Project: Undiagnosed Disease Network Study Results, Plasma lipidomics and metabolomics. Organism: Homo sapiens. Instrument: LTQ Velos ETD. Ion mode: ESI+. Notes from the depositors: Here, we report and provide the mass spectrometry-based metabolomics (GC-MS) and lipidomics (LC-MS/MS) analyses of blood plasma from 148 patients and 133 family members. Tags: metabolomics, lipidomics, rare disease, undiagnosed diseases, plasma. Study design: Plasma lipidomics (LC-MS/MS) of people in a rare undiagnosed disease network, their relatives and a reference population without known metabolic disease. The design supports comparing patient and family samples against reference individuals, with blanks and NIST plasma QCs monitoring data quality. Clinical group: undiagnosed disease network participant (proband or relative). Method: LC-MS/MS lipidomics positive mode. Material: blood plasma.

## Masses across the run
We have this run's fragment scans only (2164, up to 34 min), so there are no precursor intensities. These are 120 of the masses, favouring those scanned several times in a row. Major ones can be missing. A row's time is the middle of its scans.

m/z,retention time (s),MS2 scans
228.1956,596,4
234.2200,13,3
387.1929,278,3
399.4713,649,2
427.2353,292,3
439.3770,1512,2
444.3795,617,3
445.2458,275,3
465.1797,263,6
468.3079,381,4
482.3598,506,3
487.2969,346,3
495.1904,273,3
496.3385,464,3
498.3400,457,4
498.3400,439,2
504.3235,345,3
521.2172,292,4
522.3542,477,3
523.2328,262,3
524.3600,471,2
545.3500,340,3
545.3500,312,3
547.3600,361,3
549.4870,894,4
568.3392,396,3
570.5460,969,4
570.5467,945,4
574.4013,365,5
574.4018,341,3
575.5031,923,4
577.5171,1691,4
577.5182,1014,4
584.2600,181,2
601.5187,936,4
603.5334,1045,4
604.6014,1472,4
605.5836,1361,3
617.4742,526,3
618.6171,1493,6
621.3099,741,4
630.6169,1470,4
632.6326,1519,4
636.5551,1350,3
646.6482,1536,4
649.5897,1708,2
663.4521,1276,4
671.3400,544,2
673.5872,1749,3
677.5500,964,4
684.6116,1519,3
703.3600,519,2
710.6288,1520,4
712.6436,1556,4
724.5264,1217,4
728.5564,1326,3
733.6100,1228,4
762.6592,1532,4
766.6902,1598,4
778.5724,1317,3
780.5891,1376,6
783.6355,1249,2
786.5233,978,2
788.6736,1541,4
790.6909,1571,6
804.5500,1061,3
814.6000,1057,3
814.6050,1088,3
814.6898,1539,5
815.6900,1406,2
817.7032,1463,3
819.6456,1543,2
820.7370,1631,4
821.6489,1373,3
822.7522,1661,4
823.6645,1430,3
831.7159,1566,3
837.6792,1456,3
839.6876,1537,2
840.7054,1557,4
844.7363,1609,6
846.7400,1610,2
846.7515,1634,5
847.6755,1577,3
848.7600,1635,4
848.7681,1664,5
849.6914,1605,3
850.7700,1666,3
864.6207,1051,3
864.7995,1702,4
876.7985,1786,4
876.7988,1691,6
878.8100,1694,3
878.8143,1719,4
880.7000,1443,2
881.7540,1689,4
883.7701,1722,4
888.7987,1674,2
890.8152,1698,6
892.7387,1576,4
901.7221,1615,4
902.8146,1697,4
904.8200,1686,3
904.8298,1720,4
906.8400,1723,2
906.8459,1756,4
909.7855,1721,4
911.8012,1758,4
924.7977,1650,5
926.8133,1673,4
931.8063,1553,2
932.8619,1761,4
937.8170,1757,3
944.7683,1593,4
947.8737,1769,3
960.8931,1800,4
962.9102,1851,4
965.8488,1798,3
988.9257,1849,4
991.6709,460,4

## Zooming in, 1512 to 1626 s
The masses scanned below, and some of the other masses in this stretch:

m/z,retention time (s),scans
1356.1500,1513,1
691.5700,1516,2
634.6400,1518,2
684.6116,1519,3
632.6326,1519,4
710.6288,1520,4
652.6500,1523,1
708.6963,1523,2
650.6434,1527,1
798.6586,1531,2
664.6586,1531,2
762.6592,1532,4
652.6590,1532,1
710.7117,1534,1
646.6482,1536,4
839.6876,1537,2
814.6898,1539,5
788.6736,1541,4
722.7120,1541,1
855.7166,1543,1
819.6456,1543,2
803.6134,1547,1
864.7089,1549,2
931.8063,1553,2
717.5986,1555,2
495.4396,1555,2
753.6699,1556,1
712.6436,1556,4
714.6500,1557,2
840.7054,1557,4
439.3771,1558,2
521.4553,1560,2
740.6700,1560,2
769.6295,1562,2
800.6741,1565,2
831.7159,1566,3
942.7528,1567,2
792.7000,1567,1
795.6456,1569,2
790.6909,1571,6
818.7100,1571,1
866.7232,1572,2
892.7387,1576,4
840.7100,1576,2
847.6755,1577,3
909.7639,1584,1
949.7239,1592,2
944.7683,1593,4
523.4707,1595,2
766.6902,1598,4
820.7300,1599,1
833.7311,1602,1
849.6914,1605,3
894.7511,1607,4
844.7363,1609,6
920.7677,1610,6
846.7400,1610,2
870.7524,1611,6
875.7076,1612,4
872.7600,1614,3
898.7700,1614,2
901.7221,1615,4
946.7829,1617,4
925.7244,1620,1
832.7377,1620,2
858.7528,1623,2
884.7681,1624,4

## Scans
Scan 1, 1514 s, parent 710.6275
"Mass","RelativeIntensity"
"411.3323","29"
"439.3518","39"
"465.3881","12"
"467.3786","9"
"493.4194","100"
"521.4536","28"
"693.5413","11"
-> The ion is C43H84NO6+. Much of the strong signal is not assigned to this ion.

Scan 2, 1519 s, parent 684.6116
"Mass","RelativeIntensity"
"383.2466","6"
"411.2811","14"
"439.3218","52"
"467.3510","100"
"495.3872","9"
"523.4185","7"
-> The ion is C41H82NO6+. This scan alone may not settle the call. Much of the strong signal is not assigned to this ion.

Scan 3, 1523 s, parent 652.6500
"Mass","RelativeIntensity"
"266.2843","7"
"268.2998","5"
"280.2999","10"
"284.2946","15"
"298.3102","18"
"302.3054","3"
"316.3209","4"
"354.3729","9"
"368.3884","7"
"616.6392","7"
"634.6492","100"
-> Best ion formula, uncertain: C42H84NO3+. The selected precursor is its M+2 isotope peak.

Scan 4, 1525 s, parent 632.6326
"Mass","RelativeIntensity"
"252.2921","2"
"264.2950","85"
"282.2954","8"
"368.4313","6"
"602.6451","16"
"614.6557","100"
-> Best ion formula, uncertain: C42H82NO2+. This scan alone may not settle the call. Much of the strong signal is not assigned to this ion.

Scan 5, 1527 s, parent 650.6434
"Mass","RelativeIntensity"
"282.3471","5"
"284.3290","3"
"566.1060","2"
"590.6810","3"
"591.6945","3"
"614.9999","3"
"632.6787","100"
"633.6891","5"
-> The ion is C42H84NO3+. This scan alone may not settle the call. Much of the strong signal is not assigned to this ion.

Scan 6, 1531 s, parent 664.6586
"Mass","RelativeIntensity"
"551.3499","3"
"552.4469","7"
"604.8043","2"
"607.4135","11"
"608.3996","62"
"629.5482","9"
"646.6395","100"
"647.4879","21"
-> Best ion formula, uncertain: C43H86NO3+.

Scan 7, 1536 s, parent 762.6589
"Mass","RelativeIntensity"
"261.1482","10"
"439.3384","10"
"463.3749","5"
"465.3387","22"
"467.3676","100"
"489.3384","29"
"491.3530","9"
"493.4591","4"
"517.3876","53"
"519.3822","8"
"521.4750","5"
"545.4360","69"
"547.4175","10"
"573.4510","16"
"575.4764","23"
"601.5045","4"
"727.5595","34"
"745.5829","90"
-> Best ion formula, uncertain: C47H88NO6+. Much of the strong signal is not assigned to this ion.

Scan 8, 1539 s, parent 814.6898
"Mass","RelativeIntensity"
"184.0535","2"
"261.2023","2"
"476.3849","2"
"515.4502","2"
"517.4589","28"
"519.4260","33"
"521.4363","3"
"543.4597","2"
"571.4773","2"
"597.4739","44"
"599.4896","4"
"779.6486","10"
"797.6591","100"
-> Best ion formula, uncertain: C51H92NO6+. This scan alone may not settle the call.
Annotated peaks:
517.4589 C34H61O3+
519.4260 C32H57NO4+•
597.4739 C38H63NO4+•

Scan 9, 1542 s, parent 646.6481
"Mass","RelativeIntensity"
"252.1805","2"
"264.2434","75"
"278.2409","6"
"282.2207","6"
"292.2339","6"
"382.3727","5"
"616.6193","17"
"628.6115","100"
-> Best ion formula, uncertain: C43H84NO2+. This scan alone may not settle the call.

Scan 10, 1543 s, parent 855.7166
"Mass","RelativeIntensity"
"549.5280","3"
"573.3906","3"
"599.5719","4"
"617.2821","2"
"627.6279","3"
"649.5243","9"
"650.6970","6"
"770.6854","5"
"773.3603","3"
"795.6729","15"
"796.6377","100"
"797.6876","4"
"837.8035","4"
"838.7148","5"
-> Best ion formula, uncertain: C53H95N2O6+. This ion alone may not settle the call.

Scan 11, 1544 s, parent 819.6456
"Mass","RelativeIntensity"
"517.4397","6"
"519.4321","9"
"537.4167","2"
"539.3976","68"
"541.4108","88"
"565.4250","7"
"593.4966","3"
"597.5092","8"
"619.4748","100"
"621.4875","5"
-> The ion is C51H88NaO6+. This scan alone may not settle the call.

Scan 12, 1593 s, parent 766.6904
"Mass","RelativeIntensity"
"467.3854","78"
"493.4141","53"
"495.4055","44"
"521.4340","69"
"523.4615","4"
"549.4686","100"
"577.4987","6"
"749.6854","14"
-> Best ion formula, uncertain: C47H92NO6+. Much of the strong signal is not assigned to this ion.

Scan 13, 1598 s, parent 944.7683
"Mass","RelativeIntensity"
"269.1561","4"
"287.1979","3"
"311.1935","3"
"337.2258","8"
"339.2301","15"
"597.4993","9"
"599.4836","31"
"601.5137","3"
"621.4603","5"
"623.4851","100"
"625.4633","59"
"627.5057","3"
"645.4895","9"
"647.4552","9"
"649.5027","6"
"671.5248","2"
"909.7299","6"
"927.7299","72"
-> Best ion formula, uncertain: C61H102NO6+.

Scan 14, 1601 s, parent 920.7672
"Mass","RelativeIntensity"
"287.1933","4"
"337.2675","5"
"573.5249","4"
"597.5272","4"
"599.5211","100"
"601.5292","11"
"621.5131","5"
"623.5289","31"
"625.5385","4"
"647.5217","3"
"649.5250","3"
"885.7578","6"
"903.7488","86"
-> The ion is C59H102NO6+. This scan alone may not settle the call.

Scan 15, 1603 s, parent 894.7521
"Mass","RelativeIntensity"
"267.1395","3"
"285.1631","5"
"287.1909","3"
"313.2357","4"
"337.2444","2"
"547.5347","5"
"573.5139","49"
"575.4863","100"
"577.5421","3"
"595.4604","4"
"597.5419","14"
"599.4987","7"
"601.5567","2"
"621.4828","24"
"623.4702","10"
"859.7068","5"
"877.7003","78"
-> The ion is C57H100NO6+.

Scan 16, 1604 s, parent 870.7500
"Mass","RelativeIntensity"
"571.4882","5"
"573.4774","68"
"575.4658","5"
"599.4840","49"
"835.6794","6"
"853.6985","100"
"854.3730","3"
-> Best ion formula, uncertain: C55H100NO6+. Much of the strong signal is not assigned to this ion.

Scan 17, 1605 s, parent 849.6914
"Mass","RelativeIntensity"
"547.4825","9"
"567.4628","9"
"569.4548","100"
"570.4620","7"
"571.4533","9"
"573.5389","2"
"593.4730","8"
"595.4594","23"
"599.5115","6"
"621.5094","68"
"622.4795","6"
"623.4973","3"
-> Best ion formula, uncertain: C53H94NaO6+.
Annotated peaks:
547.4825 C37H64NaO+
567.4628 C34H63O6+
593.4730 C34H66NaO6+
621.5094 C38H69O6+

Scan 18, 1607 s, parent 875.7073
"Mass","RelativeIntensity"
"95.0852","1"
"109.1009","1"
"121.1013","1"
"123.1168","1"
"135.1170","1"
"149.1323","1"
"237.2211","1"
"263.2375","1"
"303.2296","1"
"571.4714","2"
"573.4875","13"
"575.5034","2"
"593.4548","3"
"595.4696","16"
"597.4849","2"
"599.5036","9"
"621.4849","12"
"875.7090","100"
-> Best ion formula, uncertain: C55H96NaO6+.
Annotated peaks:
95.0852 C7H11+
109.1009 C8H13+
121.1013 C9H13+
123.1168 C9H15+
135.1170 C10H15+
237.2211 C16H29O+
263.2375 C18H31O+
303.2296 C18H32NaO2+
573.4875 C37H65O4+
575.5034 C37H67O4+
599.5036 C39H67O4+
875.7090 C55H96NaO6+ (precursor)

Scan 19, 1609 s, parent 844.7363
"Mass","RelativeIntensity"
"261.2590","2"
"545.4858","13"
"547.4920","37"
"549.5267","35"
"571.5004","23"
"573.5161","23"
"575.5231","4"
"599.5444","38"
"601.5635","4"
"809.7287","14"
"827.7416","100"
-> The ion is C53H98NO6+. This scan alone may not settle the call.

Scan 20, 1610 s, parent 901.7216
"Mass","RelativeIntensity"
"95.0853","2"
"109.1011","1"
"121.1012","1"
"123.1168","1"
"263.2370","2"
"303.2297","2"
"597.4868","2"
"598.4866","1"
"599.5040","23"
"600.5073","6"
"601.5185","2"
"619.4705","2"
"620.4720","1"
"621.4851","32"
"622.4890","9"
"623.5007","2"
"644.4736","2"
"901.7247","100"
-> Best ion formula, uncertain: C57H98NaO6+.
Annotated peaks:
95.0853 C7H11+
109.1011 C8H13+
263.2370 C18H31O+
303.2297 C18H32NaO2+
599.5040 C39H67O4+
901.7247 C57H98NaO6+ (precursor)

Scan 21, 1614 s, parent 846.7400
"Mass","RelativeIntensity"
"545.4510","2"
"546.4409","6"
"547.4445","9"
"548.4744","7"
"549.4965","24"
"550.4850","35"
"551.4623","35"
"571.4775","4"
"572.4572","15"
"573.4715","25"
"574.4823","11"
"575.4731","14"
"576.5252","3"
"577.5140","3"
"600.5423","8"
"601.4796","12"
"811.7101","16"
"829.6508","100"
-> Best ion formula, uncertain: C53H98NO6+. The selected precursor is its M+2 isotope peak.

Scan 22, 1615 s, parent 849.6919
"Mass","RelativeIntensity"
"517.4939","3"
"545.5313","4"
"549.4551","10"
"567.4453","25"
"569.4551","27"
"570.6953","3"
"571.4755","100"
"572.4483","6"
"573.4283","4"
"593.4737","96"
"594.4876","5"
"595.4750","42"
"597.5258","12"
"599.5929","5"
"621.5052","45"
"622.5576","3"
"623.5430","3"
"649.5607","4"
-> The ion is C53H94NaO6+. This ion alone may not settle the call.
Annotated peaks:
593.4737 C34H66NaO6+
597.5258 C40H69O3+
621.5052 C36H70NaO6+

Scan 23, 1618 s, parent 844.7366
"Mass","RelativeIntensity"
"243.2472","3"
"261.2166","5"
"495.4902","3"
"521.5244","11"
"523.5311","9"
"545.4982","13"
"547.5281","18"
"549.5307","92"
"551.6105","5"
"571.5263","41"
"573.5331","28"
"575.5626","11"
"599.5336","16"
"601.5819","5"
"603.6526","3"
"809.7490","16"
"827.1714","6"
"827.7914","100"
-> Best ion formula, uncertain: C53H98NO6+.

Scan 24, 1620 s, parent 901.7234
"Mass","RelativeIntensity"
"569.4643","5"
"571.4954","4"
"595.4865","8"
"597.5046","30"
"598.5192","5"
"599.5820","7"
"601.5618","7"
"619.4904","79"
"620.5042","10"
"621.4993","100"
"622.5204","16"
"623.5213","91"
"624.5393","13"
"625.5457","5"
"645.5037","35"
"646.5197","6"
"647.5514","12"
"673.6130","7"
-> Best ion formula, uncertain: C57H98NaO6+. This scan alone may not settle the call.
Annotated peaks:
595.4865 C41H64NaO+
597.5046 C34H70NaO6+
623.5213 C36H72NaO6+
645.5037 C38H70NaO6+
673.6130 C44H81O4+

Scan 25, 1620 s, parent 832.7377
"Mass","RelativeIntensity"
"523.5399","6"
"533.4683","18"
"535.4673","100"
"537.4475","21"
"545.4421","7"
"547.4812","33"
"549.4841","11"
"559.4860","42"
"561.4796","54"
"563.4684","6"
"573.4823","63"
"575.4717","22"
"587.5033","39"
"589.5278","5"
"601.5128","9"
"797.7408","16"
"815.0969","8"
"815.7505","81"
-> The ion is C52H98NO6+.

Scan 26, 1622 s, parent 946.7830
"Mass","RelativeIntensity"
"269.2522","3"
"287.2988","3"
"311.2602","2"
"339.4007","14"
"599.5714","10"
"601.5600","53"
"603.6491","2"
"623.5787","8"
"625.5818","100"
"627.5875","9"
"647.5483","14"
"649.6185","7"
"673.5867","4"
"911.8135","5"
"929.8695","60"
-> Best ion formula, uncertain: C61H104NO6+.

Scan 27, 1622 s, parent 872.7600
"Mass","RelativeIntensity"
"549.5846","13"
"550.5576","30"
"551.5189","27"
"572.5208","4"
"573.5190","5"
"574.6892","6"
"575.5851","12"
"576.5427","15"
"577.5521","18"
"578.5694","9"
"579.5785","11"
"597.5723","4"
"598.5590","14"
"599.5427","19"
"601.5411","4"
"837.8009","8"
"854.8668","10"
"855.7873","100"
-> The ion is C55H100NO6+. The selected precursor is its M+2 isotope peak.

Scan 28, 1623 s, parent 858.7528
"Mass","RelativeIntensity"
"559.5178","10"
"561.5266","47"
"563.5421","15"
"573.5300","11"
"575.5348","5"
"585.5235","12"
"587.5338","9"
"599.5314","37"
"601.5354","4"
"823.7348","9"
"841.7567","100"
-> Best ion formula, uncertain: C54H100NO6+.

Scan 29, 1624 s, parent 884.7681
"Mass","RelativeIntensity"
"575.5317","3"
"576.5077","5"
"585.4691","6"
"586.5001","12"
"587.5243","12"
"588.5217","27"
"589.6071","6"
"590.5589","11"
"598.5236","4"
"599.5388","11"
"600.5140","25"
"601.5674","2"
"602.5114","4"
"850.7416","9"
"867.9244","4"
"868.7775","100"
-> The ion is C56H102NO6+.

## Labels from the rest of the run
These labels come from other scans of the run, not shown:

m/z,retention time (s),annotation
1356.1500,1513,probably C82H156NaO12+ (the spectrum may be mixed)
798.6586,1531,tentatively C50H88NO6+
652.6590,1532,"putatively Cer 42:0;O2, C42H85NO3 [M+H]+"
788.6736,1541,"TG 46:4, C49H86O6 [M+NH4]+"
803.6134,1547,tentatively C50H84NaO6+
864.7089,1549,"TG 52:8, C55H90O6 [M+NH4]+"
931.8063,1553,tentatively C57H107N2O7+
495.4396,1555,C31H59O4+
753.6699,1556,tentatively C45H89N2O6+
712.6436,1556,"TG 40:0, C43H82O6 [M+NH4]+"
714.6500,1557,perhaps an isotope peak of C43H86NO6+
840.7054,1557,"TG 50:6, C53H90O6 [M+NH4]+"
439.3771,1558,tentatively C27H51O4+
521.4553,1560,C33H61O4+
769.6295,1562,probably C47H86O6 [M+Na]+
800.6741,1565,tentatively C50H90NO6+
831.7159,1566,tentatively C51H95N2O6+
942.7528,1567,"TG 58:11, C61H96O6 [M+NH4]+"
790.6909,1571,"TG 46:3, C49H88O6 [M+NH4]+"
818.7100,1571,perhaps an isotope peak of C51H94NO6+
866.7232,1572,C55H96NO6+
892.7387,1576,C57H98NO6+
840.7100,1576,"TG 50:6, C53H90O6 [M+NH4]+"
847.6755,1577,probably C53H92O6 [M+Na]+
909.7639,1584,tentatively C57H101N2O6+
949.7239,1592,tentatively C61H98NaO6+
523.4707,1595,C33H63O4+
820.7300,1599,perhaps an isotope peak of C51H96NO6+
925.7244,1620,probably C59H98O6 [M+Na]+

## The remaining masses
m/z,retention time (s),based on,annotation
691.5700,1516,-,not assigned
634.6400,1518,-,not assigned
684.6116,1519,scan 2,probably C41H82NO6+ (the spectrum may be mixed)
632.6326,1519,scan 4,tentatively C42H82NO2+ (the spectrum may be mixed)
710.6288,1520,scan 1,probably C43H84NO6+ (the spectrum may be mixed)
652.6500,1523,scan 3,perhaps an isotope peak of C42H84NO3+
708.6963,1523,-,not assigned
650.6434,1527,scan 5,probably C42H84NO3+ (the spectrum may be mixed)
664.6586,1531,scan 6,tentatively C43H86NO3+
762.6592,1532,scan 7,tentatively C47H88NO6+ (the spectrum may be mixed)
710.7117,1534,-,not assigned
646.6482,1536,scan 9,tentatively C43H84NO2+
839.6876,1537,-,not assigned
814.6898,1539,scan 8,tentatively C51H92NO6+
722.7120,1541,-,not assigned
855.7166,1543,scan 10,tentatively C53H95N2O6+
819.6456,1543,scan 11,probably C51H88NaO6+
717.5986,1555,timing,probably [M+Na]+ of the molecule that gives 712.6436 (TG 40:0)
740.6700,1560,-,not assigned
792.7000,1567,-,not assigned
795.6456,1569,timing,probably [M+Na]+ of the molecule that gives 790.6909 (TG 46:3)
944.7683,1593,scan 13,tentatively C61H102NO6+
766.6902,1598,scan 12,tentatively C47H92NO6+ (the spectrum may be mixed)
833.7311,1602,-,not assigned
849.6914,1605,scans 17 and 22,tentatively C53H94NaO6+
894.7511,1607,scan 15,probably C57H100NO6+
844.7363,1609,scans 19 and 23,probably C53H98NO6+
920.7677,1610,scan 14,probably C59H102NO6+
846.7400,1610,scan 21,perhaps an isotope peak of C53H98NO6+
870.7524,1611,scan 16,tentatively C55H100NO6+ (the spectrum may be mixed)
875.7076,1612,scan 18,tentatively C55H96NaO6+
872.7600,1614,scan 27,perhaps an isotope peak of C55H100NO6+
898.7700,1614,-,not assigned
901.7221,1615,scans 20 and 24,tentatively C57H98NaO6+
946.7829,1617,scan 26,tentatively C61H104NO6+
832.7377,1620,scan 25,probably C52H98NO6+
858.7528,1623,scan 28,tentatively C54H100NO6+
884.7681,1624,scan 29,probably C56H102NO6+

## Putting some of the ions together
- At 1556 s, 2 masses probably come from one molecule, TG 40:0 (C43H82O6): 712.6436 [M+NH4]+ and 717.5986 [M+Na]+.
- At 1571 s, 2 masses probably come from one molecule, TG 46:3 (C49H88O6): 790.6909 [M+NH4]+ and 795.6456 [M+Na]+.